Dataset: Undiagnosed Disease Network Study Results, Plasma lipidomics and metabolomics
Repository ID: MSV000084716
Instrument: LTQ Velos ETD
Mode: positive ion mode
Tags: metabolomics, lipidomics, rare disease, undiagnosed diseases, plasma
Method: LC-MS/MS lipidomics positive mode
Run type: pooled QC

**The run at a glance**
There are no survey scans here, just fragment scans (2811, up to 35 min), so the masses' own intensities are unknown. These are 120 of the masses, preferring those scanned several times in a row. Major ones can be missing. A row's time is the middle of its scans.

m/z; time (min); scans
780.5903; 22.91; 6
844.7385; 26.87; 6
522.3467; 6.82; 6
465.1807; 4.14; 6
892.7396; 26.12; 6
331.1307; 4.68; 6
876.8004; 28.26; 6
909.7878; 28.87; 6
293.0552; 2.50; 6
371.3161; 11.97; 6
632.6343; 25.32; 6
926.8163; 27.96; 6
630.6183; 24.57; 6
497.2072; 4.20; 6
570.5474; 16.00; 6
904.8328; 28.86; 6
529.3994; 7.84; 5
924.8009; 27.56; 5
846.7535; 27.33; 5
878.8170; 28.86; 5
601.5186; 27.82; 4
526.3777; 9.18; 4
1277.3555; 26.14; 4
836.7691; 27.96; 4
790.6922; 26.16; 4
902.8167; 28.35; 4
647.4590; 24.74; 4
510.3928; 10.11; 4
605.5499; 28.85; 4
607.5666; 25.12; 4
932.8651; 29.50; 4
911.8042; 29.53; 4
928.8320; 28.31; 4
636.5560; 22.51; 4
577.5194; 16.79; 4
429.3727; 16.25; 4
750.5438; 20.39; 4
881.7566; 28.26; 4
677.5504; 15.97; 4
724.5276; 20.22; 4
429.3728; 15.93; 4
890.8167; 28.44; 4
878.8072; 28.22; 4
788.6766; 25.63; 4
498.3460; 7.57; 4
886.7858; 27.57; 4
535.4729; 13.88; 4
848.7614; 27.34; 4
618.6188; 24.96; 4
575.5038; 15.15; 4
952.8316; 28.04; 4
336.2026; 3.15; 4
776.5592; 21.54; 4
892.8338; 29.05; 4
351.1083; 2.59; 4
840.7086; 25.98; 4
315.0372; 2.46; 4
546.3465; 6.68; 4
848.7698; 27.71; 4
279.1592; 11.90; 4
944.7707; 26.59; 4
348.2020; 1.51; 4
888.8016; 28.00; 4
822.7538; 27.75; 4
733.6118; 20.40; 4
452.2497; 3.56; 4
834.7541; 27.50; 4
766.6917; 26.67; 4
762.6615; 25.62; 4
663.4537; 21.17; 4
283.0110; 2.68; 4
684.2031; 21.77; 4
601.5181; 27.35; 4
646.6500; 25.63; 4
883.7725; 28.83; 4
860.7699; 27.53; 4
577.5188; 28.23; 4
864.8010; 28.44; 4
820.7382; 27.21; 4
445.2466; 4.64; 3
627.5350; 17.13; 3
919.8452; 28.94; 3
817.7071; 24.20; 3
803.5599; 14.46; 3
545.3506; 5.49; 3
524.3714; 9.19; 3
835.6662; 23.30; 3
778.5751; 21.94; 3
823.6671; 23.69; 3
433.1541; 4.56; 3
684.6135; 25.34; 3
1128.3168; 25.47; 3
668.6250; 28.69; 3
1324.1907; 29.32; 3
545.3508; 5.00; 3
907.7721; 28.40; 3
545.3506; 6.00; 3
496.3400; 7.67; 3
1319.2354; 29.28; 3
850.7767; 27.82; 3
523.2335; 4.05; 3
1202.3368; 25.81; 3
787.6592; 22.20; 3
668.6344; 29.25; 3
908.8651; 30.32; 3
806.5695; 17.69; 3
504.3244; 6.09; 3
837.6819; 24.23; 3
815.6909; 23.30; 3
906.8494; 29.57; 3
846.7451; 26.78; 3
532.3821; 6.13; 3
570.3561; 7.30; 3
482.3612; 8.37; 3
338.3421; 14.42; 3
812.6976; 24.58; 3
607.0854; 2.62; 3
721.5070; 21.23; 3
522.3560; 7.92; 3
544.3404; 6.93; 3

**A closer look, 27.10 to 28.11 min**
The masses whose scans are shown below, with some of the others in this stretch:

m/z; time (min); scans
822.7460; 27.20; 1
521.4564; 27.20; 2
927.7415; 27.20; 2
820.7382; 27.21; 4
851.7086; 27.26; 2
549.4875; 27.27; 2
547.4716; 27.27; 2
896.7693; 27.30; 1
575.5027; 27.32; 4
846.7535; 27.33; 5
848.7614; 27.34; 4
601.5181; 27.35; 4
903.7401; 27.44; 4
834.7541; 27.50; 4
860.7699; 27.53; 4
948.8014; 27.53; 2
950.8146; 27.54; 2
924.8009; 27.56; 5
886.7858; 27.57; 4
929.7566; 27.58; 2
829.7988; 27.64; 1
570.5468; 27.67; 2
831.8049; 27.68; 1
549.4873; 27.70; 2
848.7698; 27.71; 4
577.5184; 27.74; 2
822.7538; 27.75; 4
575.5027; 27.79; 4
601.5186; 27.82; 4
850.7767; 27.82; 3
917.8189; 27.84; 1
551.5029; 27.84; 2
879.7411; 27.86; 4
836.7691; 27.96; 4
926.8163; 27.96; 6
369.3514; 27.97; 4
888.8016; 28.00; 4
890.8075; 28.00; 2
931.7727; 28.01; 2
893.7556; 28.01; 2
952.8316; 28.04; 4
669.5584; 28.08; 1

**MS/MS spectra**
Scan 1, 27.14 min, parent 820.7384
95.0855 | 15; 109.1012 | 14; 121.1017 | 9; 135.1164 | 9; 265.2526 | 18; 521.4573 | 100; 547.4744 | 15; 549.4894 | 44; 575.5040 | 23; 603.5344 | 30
Level 3: TG 48:2 | C51H94O6 | [M+NH4]+.
Peaks:
- 603.5344 = C39H71O4+
- 575.5040 = C37H67O4+
- 549.4894 = C35H65O4+
- 547.4744 = C35H63O4+
- 521.4573 = C33H61O4+
- 265.2526 = C18H33O+
- 135.1164 = C10H15+
- 121.1017 = C9H13+
- 109.1012 = C8H13+
- 95.0855 = C7H11+

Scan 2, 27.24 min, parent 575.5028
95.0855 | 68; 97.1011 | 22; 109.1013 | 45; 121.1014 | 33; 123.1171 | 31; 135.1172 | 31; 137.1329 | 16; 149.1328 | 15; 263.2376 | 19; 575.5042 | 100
Ion formula C37H67O4+; adduct and structure open. Likely class: Glycerolipids.
Peaks:
- 575.5042 = precursor
- 263.2376 = C18H31O+
- 149.1328 = C11H17+
- 137.1329 = C10H17+
- 135.1172 = C10H15+
- 123.1171 = C9H15+
- 121.1014 = C9H13+
- 109.1013 = C8H13+
- 97.1011 = C7H13+
- 95.0855 = C7H11+

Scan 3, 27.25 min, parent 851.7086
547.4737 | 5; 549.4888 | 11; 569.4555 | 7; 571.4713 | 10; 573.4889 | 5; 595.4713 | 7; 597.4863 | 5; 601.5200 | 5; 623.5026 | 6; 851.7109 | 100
C53H96NaO6+; most likely C53H96O6 as [M+Na]+. No structure assigned. Likely class: Glycerolipids.
Peaks:
- 851.7109 = precursor
- 623.5026 = C39H68NaO4+
- 601.5200 = C39H69O4+
- 595.4713 = C37H64NaO4+
- 573.4889 = C37H65O4+
- 549.4888 = C35H65O4+
- 547.4737 = C35H63O4+

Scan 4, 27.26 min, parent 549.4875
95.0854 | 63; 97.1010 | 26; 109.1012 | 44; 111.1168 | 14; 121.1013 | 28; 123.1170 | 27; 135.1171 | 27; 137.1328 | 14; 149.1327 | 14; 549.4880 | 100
Ion formula C35H65O4+; adduct and structure open. Likely class: Glycerolipids.
Peaks:
- 549.4880 = precursor
- 149.1327 = C11H17+
- 137.1328 = C10H17+
- 135.1171 = C10H15+
- 123.1170 = C9H15+
- 121.1013 = C9H13+
- 111.1168 = C8H15+
- 109.1012 = C8H13+
- 97.1010 = C7H13+
- 95.0854 = C7H11+

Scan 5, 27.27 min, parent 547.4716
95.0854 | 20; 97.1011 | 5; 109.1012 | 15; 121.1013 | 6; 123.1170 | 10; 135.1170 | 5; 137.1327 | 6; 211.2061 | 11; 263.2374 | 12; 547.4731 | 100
Ion formula C35H63O4+; adduct and structure open. Likely class: Glycerolipids.
Peaks:
- 547.4731 = precursor
- 263.2374 = C18H31O+
- 211.2061 = C14H27O+
- 137.1327 = C10H17+
- 135.1170 = C10H15+
- 123.1170 = C9H15+
- 121.1013 = C9H13+
- 109.1012 = C8H13+
- 97.1011 = C7H13+
- 95.0854 = C7H11+

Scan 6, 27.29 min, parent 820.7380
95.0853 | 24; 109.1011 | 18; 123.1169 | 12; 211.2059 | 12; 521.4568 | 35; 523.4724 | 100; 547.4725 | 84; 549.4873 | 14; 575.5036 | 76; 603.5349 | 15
[M+NH4]+ of TG 48:2, C51H94O6 (rule-based lipid annotation). Only the total of carbons and double bonds is known.
Peaks:
- 603.5349 = C39H71O4+
- 575.5036 = C37H67O4+
- 549.4873 = C35H65O4+
- 547.4725 = C35H63O4+
- 523.4724 = C33H63O4+
- 521.4568 = C33H61O4+
- 211.2059 = C14H27O+
- 123.1169 = C9H15+
- 109.1011 = C8H13+
- 95.0853 = C7H11+

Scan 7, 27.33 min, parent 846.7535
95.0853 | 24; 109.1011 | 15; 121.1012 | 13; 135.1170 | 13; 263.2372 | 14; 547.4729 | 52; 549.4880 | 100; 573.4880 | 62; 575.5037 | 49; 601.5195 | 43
Elutes with scan 3, and the two masses fit one molecule, C53H96O6, as [M+Na]+ there and [M+NH4]+ here. triacylglycerol; TG 50:3; C53H96O6; [M+NH4]+.
Peaks:
- 601.5195 = C39H69O4+
- 575.5037 = C37H67O4+
- 573.4880 = C37H65O4+
- 549.4880 = C35H65O4+
- 547.4729 = C35H63O4+
- 263.2372 = C18H31O+
- 135.1170 = C10H15+
- 121.1012 = C9H13+
- 109.1011 = C8H13+
- 95.0853 = C7H11+

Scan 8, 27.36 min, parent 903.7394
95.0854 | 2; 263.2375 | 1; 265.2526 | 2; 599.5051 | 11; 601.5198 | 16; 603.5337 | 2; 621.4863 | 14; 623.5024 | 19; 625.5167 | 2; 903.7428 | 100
C57H100NaO6+; most likely C57H100O6 as [M+Na]+. No structure assigned. Likely class: Glycerolipids.
Peaks:
- 903.7428 = precursor
- 625.5167 = C39H70NaO4+
- 599.5051 = C39H67O4+
- 265.2526 = C18H33O+
- 263.2375 = C18H31O+
- 95.0854 = C7H11+

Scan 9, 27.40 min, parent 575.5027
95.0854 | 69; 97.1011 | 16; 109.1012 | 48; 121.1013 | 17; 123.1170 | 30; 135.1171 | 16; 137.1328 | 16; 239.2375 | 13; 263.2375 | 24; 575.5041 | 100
C37H67O4+; most likely C37H68O5 as [M+H-H2O]+. No structure assigned. Likely class: Glycerolipids.
Peaks:
- 575.5041 = precursor
- 263.2375 = C18H31O+
- 239.2375 = C16H31O+
- 137.1328 = C10H17+
- 135.1171 = C10H15+
- 123.1170 = C9H15+
- 121.1013 = C9H13+
- 109.1012 = C8H13+
- 97.1011 = C7H13+
- 95.0854 = C7H11+

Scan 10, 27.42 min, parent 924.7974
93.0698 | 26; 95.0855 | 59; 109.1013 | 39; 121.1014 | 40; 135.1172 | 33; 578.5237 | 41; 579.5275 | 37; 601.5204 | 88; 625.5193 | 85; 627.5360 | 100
[M+NH4]+ of TG 56:6, C59H102O6 (rule-based lipid annotation).
Peaks:
- 627.5360 = C41H71O4+
- 625.5193 = C41H69O4+
- 601.5204 = C39H69O4+
- 135.1172 = C10H15+
- 121.1014 = C9H13+
- 109.1013 = C8H13+
- 95.0855 = C7H11+
- 93.0698 = C7H9+

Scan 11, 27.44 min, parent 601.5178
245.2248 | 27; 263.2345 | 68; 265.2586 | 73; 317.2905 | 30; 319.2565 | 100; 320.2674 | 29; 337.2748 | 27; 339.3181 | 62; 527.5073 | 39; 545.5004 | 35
Tentative composition C39H69O4+. A better scan would help confirm this.

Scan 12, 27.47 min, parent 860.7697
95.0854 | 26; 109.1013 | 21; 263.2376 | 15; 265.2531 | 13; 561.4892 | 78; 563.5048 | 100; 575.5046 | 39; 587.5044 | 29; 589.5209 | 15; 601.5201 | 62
[M+NH4]+ of TG 51:3, C54H98O6 (rule-based lipid annotation). Sum composition; the individual chains are not resolved.
Peaks:
- 601.5201 = C39H69O4+
- 589.5209 = C38H69O4+
- 587.5044 = C38H67O4+
- 575.5046 = C37H67O4+
- 563.5048 = C36H67O4+
- 561.4892 = C36H65O4+
- 265.2531 = C18H33O+
- 263.2376 = C18H31O+
- 109.1013 = C8H13+
- 95.0854 = C7H11+

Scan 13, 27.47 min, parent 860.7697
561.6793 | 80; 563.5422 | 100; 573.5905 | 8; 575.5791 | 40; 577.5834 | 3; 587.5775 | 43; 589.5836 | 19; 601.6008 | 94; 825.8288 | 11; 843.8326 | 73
C54H102NO6+; most likely C54H98O6 as [M+NH4]+. No structure assigned.

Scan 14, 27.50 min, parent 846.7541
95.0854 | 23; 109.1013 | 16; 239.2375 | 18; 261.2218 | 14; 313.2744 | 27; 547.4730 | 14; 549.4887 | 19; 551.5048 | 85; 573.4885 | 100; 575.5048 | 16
This mass peaks at the same time as that of scan 3, and together they fit one molecule, C53H96O6, as [M+Na]+ there and [M+NH4]+ here. Lipid: TG 50:3 (C53H96O6, [M+NH4]+).
Peaks:
- 575.5048 = C37H67O4+
- 573.4885 = C37H65O4+
- 551.5048 = C35H67O4+
- 549.4887 = C35H65O4+
- 547.4730 = C35H63O4+
- 313.2744 = C19H37O3+
- 261.2218 = C18H29O+
- 239.2375 = C16H31O+
- 109.1013 = C8H13+
- 95.0854 = C7H11+

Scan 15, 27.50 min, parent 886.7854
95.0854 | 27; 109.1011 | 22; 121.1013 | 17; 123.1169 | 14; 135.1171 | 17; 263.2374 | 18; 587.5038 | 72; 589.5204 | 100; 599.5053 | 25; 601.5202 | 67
Lipid: TG 53:4 (C56H100O6, [M+NH4]+).
Peaks:
- 601.5202 = C39H69O4+
- 599.5053 = C39H67O4+
- 589.5204 = C38H69O4+
- 587.5038 = C38H67O4+
- 263.2374 = C18H31O+
- 135.1171 = C10H15+
- 123.1169 = C9H15+
- 121.1013 = C9H13+
- 109.1011 = C8H13+
- 95.0854 = C7H11+

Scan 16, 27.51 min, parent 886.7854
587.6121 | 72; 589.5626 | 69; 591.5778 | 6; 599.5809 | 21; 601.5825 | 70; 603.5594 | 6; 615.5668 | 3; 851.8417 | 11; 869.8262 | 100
Tentative composition C56H104NO6+.

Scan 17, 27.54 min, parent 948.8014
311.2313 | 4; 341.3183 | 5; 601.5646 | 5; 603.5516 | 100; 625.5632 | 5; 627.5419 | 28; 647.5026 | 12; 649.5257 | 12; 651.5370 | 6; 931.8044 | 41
Tentative composition C61H106NO6+.
Peaks:
- 651.5370 = C43H71O4+
- 647.5026 = C43H67O4+
- 603.5516 = C43H71O+

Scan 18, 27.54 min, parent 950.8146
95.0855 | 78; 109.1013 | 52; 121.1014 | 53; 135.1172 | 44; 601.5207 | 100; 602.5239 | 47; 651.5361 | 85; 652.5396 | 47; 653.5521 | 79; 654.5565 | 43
Level 3: TG 58:7 | C61H104O6 | [M+NH4]+.
Peaks:
- 654.5565 = C43H74O4+•
- 653.5521 = C43H73O4+
- 651.5361 = C43H71O4+
- 601.5207 = C39H69O4+
- 135.1172 = C10H15+
- 121.1014 = C9H13+
- 109.1013 = C8H13+
- 95.0855 = C7H11+

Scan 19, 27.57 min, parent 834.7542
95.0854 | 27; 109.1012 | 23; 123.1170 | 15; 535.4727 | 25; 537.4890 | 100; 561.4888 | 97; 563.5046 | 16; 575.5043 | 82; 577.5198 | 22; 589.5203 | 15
[M+NH4]+ of TG 49:2, C52H96O6 (rule-based lipid annotation).
Peaks:
- 589.5203 = C38H69O4+
- 577.5198 = C37H69O4+
- 575.5043 = C37H67O4+
- 563.5046 = C36H67O4+
- 561.4888 = C36H65O4+
- 537.4890 = C34H65O4+
- 535.4727 = C34H63O4+
- 123.1170 = C9H15+
- 109.1012 = C8H13+
- 95.0854 = C7H11+

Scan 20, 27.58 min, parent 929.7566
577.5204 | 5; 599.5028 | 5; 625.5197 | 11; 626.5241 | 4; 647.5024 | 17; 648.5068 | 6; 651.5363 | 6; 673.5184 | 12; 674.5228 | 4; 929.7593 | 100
Elutes with scan 10, and the two masses fit one molecule, C59H102O6, as [M+NH4]+ there and [M+Na]+ here. That would make the ion C59H102NaO6+.
Peaks:
- 929.7593 = precursor
- 673.5184 = C43H70NaO4+
- 651.5363 = C43H71O4+
- 577.5204 = C37H69O4+

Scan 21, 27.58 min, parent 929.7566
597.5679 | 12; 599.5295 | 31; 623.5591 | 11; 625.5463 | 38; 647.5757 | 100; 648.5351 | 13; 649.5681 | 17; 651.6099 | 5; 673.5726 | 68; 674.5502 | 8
Elutes with scan 10, and together they fit one molecule, C59H102O6, as [M+NH4]+ there and [M+Na]+ here. The ion is then C59H102NaO6+.
Peaks:
- 673.5726 = C41H78NaO5+
- 651.6099 = C45H79O2+
- 648.5351 = C40H72O6+•

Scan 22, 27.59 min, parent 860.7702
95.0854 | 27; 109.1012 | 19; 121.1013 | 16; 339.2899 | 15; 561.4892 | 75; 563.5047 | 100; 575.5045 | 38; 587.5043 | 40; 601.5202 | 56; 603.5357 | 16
[M+NH4]+ of TG 51:3, C54H98O6 (rule-based lipid annotation).
Peaks:
- 603.5357 = C39H71O4+
- 601.5202 = C39H69O4+
- 587.5043 = C38H67O4+
- 575.5045 = C37H67O4+
- 563.5047 = C36H67O4+
- 561.4892 = C36H65O4+
- 339.2899 = C21H39O3+
- 121.1013 = C9H13+
- 109.1012 = C8H13+
- 95.0854 = C7H11+

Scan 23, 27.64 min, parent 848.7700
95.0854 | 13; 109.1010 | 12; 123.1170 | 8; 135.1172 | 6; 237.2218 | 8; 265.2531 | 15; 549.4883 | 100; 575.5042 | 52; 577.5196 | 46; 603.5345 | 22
[M+NH4]+ of TG 50:2, C53H98O6 (rule-based lipid annotation).
Peaks:
- 603.5345 = C39H71O4+
- 577.5196 = C37H69O4+
- 575.5042 = C37H67O4+
- 549.4883 = C35H65O4+
- 265.2531 = C18H33O+
- 237.2218 = C16H29O+
- 135.1172 = C10H15+
- 123.1170 = C9H15+
- 109.1010 = C8H13+
- 95.0854 = C7H11+

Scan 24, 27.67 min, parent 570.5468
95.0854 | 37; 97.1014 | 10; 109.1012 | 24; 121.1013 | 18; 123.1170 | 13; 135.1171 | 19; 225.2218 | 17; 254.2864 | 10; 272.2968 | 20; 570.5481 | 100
By mass alone: 135.1171 C10H15+, 123.1170 C9H15+, 121.1013 C9H13+, 109.1012 C8H13+, 97.1014 C7H13+, 95.0854 C7H11+.

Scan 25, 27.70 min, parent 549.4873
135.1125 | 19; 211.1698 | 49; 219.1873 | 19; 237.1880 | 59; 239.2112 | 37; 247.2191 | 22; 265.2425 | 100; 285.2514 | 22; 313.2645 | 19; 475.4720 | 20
By mass alone: 135.1125 C5H15N2O2+.

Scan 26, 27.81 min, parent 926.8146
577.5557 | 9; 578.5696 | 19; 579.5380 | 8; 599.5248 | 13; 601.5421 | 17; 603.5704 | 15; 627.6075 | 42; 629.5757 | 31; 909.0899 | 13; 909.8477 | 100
Ion formula C59H108NO6+; adduct and structure open. A better scan would help confirm this.

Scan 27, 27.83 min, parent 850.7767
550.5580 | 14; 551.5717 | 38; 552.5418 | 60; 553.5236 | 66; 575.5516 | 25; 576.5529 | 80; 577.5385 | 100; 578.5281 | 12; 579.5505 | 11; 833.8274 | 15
Tentative composition C53H102NO6+. What was isolated is the M+2 isotope of that ion.

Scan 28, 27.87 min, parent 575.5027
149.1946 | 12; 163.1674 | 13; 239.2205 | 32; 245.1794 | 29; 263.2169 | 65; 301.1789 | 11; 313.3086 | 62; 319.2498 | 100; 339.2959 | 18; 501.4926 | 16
Ion formula C37H67O4+; adduct and structure open. A better scan would help confirm this. Much of the strong signal is not assigned to this ion.

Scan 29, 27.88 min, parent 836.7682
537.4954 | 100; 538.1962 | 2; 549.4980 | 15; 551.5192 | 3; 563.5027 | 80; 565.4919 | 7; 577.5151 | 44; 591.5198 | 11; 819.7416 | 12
Tentative composition C52H102NO6+. A better scan would help confirm this.

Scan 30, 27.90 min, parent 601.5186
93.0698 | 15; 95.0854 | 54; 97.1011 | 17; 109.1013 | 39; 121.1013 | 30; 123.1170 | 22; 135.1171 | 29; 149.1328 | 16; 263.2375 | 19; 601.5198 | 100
Tentative composition C39H69O4+.
Peaks:
- 601.5198 = precursor
- 263.2375 = C18H31O+
- 149.1328 = C11H17+
- 135.1171 = C10H15+
- 123.1170 = C9H15+
- 121.1013 = C9H13+
- 109.1013 = C8H13+
- 97.1011 = C7H13+
- 95.0854 = C7H11+
- 93.0698 = C7H9+

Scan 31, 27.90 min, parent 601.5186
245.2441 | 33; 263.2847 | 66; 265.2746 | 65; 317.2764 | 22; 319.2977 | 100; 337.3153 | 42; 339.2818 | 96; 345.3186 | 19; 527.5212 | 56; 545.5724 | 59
Tentative composition C39H69O4+. A better scan would help confirm this.

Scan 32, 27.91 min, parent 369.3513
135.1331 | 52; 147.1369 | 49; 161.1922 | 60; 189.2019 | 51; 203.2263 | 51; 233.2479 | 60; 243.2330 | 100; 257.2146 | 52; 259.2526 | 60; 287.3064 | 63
Tentative composition C27H45+. A better scan would help confirm this. Much of the strong signal is not assigned to this ion.

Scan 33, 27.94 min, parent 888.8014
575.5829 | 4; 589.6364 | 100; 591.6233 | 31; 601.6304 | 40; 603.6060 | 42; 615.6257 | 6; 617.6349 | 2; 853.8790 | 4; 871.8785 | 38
Tentative composition C56H106NO6+. A better scan would help confirm this.

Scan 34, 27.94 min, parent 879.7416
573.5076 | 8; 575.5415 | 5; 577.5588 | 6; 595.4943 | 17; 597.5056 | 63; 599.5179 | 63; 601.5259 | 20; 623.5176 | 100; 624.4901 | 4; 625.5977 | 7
Ion formula C55H100NaO6+; adduct and structure open. A better scan would help confirm this.

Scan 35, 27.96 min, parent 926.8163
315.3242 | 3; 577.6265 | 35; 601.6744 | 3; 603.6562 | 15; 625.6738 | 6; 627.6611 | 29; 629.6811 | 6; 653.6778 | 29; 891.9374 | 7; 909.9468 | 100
Ion formula C59H108NO6+; adduct and structure open. A better scan would help confirm this.

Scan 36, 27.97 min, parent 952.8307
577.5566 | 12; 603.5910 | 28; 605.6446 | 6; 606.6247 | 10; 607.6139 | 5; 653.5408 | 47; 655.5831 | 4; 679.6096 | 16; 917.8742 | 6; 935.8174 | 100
Tentative composition C61H110NO6+. A better scan would help confirm this.

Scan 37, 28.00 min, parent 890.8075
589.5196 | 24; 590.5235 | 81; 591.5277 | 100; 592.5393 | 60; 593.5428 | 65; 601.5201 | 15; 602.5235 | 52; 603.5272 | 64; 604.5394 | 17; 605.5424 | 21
Tentative composition C56H106NO6+. What was isolated is the M+2 isotope of that ion.

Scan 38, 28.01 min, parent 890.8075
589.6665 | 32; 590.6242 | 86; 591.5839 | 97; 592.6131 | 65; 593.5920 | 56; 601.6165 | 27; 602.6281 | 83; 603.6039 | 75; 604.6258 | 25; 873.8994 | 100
Tentative composition C56H106NO6+. What was isolated is the M+2 isotope of that ion.

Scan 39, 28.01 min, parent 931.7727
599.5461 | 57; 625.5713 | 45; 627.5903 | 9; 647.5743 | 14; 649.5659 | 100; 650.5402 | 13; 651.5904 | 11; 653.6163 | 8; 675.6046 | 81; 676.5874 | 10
Ion formula C59H104NaO6+; adduct and structure open. A better scan would help confirm this.

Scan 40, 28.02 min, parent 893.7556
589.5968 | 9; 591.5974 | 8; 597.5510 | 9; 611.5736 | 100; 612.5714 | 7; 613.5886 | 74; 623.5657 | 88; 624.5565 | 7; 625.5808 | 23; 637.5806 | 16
C56H102NaO6+; most likely C56H102O6 as [M+Na]+. No structure assigned. Likely class: Glycerolipids. A better scan would help confirm this.
Peaks:
- 613.5886 = C40H78NaO2+
- 611.5736 = C40H76NaO2+

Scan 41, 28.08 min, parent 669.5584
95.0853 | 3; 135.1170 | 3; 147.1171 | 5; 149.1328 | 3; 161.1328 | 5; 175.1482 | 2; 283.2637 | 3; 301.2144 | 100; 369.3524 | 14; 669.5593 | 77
Tentatively the lipid CE 18:3 (C45H74O2, [M+Na]+).
Peaks:
- 669.5593 = precursor
- 369.3524 = C27H45+
- 301.2144 = C18H30NaO2+
- 161.1328 = C12H17+
- 147.1171 = C11H15+

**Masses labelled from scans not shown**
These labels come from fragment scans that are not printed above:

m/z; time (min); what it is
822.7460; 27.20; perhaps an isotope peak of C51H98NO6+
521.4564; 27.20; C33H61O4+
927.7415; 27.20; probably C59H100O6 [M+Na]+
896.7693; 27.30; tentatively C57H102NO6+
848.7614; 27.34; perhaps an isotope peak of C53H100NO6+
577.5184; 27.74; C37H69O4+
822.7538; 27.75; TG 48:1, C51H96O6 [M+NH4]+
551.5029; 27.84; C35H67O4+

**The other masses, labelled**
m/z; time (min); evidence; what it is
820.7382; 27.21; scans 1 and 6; TG 48:2, C51H94O6 [M+NH4]+
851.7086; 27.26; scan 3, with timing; probably [M+Na]+ of the molecule that gives 846.7535 (TG 50:3)
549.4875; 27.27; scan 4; C35H65O4+
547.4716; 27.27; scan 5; C35H63O4+
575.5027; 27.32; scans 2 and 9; probably C37H68O5 [M+H-H2O]+
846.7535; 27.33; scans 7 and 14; TG 50:3, C53H96O6 [M+NH4]+
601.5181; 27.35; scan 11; tentatively C39H69O4+
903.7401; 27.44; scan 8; probably C57H100O6 [M+Na]+
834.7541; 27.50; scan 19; TG 49:2, C52H96O6 [M+NH4]+
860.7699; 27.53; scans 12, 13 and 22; TG 51:3, C54H98O6 [M+NH4]+
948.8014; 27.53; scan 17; tentatively C61H106NO6+
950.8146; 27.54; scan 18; TG 58:7, C61H104O6 [M+NH4]+
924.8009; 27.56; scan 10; TG 56:6, C59H102O6 [M+NH4]+
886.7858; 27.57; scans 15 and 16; TG 53:4, C56H100O6 [M+NH4]+
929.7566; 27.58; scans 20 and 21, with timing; probably [M+Na]+ of the molecule that gives 924.8009 (TG 56:6)
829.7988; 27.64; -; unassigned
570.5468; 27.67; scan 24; unassigned
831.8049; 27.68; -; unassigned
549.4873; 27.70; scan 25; unassigned
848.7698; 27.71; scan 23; TG 50:2, C53H98O6 [M+NH4]+
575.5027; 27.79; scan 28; probably C37H67O4+ (the spectrum may be mixed)
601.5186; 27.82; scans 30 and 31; tentatively C39H69O4+
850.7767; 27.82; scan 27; perhaps an isotope peak of C53H102NO6+
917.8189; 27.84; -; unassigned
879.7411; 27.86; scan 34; probably C55H100NaO6+
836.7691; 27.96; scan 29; tentatively C52H102NO6+
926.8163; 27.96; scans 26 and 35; probably C59H108NO6+
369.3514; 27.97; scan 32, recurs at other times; tentatively C27H45+ (the spectrum may be mixed) (perhaps background, or a peak's tail)
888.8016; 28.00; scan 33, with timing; probably [M+NH4]+ of the molecule that gives 893.7556 (C56H102O6)
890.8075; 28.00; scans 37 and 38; perhaps an isotope peak of C56H106NO6+
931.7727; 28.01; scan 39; probably C59H104NaO6+
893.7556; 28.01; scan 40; probably C56H102O6 [M+Na]+
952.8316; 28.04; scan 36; tentatively C61H110NO6+
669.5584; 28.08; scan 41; tentatively CE 18:3, C45H74O2 [M+Na]+

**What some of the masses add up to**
- At 27.33 min, 2 masses probably come from one molecule, TG 50:3 (C53H96O6): 846.7535 [M+NH4]+ and 851.7086 [M+Na]+.
- At 27.56 min, 2 masses probably come from one molecule, TG 56:6 (C59H102O6): 924.8009 [M+NH4]+ and 929.7566 [M+Na]+.
- At 28.01 min, 2 masses probably come from one molecule, C56H102O6: 893.7556 [M+Na]+ and 888.8016 [M+NH4]+.